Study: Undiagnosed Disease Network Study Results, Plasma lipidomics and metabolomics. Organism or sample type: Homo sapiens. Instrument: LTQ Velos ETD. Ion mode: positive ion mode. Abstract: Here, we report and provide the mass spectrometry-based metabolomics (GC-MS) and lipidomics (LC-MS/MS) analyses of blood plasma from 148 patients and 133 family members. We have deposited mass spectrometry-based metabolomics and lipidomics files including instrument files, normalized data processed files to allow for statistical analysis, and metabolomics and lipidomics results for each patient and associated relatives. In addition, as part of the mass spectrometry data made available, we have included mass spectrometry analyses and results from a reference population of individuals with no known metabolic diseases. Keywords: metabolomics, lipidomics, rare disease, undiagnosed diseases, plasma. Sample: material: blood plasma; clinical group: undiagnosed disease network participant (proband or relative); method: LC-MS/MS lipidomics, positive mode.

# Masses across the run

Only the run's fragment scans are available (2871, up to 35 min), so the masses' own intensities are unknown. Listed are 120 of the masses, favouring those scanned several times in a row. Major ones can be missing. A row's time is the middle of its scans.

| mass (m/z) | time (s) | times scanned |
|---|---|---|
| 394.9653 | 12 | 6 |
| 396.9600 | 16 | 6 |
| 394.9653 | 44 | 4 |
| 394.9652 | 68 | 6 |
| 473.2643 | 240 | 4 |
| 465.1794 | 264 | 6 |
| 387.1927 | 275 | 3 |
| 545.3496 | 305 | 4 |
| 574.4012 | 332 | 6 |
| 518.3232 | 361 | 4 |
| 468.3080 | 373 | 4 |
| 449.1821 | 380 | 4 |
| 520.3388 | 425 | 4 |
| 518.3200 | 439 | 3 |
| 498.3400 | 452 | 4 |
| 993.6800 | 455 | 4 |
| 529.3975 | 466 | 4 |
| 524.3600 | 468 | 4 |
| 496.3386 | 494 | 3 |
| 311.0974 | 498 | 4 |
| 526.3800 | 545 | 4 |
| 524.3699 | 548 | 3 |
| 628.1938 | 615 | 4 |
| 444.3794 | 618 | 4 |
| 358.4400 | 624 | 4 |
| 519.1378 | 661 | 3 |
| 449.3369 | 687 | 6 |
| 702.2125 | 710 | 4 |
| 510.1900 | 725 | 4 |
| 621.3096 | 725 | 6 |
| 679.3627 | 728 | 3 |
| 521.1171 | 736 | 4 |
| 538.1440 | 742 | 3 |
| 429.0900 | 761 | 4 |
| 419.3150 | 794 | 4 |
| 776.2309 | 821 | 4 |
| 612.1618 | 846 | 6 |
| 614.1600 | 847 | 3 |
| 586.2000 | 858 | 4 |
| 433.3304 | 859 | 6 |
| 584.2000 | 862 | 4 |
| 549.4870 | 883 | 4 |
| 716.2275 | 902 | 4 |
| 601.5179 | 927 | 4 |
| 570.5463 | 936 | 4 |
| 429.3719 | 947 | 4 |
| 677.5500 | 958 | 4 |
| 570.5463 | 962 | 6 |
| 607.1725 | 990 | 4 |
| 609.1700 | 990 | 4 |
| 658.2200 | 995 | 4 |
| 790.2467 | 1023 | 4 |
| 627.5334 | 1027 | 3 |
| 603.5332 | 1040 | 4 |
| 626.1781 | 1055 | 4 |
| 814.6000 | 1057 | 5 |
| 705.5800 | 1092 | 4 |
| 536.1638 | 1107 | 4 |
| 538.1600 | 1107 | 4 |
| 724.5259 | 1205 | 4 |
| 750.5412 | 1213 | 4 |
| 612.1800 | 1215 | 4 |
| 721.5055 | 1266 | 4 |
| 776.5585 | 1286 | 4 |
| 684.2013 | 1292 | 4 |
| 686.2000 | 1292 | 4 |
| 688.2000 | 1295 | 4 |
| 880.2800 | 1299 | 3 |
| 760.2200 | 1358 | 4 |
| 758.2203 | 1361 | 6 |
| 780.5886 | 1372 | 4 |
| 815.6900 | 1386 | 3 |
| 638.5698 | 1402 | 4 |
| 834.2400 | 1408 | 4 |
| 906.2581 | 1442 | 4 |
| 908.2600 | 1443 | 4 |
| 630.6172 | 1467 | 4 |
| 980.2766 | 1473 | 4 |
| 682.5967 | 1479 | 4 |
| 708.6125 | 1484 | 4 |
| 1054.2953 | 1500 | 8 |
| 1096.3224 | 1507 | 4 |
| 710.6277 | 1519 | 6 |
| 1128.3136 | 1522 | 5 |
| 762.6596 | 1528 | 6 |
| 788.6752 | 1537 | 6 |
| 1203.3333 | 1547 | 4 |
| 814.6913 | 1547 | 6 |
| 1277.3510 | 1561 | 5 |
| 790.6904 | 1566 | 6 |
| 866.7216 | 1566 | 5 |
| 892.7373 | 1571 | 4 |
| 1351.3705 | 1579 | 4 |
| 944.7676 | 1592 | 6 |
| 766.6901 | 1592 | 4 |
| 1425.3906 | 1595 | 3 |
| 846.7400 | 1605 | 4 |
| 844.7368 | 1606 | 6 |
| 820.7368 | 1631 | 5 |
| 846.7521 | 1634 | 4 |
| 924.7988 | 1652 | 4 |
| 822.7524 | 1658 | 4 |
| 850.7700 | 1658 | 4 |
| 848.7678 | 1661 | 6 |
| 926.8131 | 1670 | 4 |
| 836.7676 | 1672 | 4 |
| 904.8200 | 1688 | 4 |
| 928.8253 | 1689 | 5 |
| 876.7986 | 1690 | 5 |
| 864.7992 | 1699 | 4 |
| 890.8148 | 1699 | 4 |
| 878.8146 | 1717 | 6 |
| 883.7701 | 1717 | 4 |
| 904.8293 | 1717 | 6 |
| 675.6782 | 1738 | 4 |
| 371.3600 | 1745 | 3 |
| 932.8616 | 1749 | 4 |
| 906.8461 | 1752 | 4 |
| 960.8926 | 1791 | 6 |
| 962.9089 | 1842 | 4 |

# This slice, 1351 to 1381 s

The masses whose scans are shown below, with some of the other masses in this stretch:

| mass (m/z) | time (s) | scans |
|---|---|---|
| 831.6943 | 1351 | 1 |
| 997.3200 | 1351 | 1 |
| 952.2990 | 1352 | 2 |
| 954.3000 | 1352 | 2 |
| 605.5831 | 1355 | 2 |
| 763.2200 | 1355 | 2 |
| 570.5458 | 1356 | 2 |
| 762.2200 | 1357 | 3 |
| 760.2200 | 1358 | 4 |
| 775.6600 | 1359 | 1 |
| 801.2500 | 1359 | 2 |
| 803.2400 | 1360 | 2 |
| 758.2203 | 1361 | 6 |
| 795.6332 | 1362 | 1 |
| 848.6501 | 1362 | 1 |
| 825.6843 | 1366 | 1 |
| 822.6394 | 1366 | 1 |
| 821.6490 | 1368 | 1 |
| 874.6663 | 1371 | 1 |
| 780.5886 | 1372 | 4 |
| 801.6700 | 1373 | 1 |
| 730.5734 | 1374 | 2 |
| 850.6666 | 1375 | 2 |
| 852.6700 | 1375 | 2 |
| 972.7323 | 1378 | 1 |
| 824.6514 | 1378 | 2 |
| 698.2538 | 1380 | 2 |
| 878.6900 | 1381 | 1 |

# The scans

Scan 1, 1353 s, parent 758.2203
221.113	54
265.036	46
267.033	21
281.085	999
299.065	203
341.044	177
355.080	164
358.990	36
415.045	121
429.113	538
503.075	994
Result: Likely siloxane background ion. This scan alone may not settle the call. Estimated probability 0.93.

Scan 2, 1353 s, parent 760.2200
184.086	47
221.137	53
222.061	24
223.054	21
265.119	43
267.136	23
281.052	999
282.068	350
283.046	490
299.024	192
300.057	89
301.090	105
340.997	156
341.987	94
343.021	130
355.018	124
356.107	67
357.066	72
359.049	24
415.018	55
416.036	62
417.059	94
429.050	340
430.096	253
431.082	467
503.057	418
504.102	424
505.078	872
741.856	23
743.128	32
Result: Likely siloxane background ion. This scan alone may not settle the call. Estimated probability 0.93.

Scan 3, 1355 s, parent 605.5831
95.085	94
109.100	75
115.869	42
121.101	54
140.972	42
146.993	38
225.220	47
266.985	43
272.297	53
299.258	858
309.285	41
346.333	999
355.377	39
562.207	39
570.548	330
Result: Likely inorganic or metal-containing ion. This scan alone may not settle the call. Estimated probability 0.78.

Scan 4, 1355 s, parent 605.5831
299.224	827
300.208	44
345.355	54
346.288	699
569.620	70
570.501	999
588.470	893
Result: Likely inorganic or metal-containing ion. This scan alone may not settle the call. Estimated probability 0.78.

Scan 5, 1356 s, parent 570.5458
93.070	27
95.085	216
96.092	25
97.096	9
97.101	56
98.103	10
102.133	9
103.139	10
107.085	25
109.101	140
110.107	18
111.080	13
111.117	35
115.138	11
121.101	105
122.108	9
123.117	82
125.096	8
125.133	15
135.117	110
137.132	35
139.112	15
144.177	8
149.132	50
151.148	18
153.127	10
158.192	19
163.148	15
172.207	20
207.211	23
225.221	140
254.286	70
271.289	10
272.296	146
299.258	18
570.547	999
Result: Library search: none. No confident formula. Low-mass fragments fit 163.148 C12H19+, 151.148 C11H19+, 149.132 C11H17+, 139.112 C9H15O+, 137.132 C10H17+, 135.117 C10H15+, 125.133 C9H17+, 123.117 C9H15+, 121.101 C9H13+, 111.117 C8H15+, 111.080 C7H11O+, 109.101 C8H13+, 107.085 C8H11+, 97.101 C7H13+, 95.085 C7H11+, 93.070 C7H9+.

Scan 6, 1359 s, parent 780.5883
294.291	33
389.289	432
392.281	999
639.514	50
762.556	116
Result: Tentative composition C45H83NO7P+.

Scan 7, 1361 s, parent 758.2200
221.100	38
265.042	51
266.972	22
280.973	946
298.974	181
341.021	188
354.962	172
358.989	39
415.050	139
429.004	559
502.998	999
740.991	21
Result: Likely siloxane background ion. This scan alone may not settle the call. Estimated probability 0.93.

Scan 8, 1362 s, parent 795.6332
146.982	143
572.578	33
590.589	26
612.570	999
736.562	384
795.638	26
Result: C44H89N2NaO6P+; most likely C44H89N2O6P as [M+Na]+. No structure assigned. Estimated probability 0.76.
Peaks: m/z 146.982 C2H5NaO4P+ | m/z 736.562 C41H80NNaO6P+ (C3H9N lost) | m/z 795.638 C44H89N2NaO6P+ precursor

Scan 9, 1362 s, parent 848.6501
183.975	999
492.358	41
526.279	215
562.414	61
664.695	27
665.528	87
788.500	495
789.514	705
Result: Tentative composition C50H91NO7P+. This scan alone may not settle the call. Some main peaks are unassigned, so the spectrum may be mixed.

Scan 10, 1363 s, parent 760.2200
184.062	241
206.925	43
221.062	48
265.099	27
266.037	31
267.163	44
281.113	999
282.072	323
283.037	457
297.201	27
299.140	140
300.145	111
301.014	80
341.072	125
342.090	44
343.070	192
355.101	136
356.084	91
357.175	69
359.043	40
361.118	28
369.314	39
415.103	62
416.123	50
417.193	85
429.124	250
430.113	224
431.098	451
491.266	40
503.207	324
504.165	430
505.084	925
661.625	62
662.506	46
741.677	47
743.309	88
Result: Likely siloxane background ion. This scan alone may not settle the call. Estimated probability 0.93.

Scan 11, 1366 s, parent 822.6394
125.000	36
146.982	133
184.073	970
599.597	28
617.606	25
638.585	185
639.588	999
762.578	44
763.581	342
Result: A weak lead: PC O-40:5, C48H88NO7P, [M+H]+. Estimated probability 0.56.
Peaks: m/z 184.073 C5H15NO4P+ | m/z 638.585 C43H76NO2+ (C5H13O5P lost) | m/z 639.588 C47H75+ | m/z 762.578 C45H81NO6P+ (C3H8O lost)

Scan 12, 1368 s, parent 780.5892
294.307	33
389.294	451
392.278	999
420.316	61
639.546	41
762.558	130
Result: Tentative composition C45H83NO7P+. This scan alone may not settle the call. Estimated probability 0.88.
Peaks: m/z 389.294 C24H39NO3+• | m/z 392.278 C23H38NO4+ | m/z 639.546 C39H76O4P+ (C6H7NO3 lost)

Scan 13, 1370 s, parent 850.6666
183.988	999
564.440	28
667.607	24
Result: Tentative composition C50H93NO7P+.

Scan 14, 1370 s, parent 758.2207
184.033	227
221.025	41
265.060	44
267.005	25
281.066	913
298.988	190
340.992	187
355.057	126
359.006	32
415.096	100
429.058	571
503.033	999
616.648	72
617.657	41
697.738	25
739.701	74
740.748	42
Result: Likely siloxane background ion. This scan alone may not settle the call. Estimated probability 0.93.

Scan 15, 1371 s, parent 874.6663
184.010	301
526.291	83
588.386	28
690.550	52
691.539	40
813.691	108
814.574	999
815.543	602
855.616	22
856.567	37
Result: Tentative composition C52H93NO7P+. This scan alone may not settle the call. Some main peaks are unassigned, so the spectrum may be mixed.

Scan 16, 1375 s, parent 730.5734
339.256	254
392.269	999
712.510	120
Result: Composition C41H81NO7P+; not identified further. This scan alone may not settle the call. Estimated probability 0.93.
Peaks: m/z 339.256 C23H33NO+•

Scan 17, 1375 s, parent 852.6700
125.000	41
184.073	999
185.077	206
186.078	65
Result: A weak lead: PC O-42:5, C50H92NO7P, [M+H]+. What was isolated is the M+2 isotope of that ion. Estimated probability 0.66.

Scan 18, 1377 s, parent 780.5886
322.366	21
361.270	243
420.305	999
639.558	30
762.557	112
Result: Tentative composition C45H83NO7P+. This scan alone may not settle the call.

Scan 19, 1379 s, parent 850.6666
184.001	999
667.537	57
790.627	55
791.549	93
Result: A weak lead: PC O-42:5, C50H92NO7P, [M+H]+. This scan alone may not settle the call. Estimated probability 0.62.
Peaks: m/z 184.001 C3H7NO6P+

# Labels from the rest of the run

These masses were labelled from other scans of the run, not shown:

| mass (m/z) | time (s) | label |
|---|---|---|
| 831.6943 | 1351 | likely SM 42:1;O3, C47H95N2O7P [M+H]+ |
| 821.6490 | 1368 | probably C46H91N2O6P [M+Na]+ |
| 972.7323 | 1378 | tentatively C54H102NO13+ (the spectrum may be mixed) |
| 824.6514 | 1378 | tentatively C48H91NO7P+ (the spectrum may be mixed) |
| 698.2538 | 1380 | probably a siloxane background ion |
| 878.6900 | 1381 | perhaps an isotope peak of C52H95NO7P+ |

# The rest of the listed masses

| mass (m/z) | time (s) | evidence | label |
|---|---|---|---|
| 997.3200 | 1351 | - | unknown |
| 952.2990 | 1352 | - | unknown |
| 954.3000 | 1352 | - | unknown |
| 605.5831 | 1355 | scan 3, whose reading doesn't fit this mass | unknown |
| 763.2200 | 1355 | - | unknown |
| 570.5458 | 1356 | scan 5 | unknown |
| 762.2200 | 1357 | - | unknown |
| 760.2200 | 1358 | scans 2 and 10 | probably a siloxane background ion |
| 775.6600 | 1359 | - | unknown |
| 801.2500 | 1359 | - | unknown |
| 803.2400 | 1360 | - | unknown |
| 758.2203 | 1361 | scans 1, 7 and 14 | probably a siloxane background ion |
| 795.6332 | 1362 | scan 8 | probably C44H89N2O6P [M+Na]+ |
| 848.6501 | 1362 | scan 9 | tentatively C50H91NO7P+ (the spectrum may be mixed) |
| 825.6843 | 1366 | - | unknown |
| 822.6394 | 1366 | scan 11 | tentatively PC O-40:5, C48H88NO7P [M+H]+ |
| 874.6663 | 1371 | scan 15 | tentatively C52H93NO7P+ (the spectrum may be mixed) |
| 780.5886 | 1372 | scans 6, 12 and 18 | tentatively C45H83NO7P+ |
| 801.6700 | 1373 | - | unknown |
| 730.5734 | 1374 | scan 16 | probably C41H81NO7P+ |
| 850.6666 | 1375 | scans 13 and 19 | tentatively PC O-42:5, C50H92NO7P [M+H]+ |
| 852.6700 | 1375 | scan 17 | perhaps an isotope peak of C50H93NO7P+ |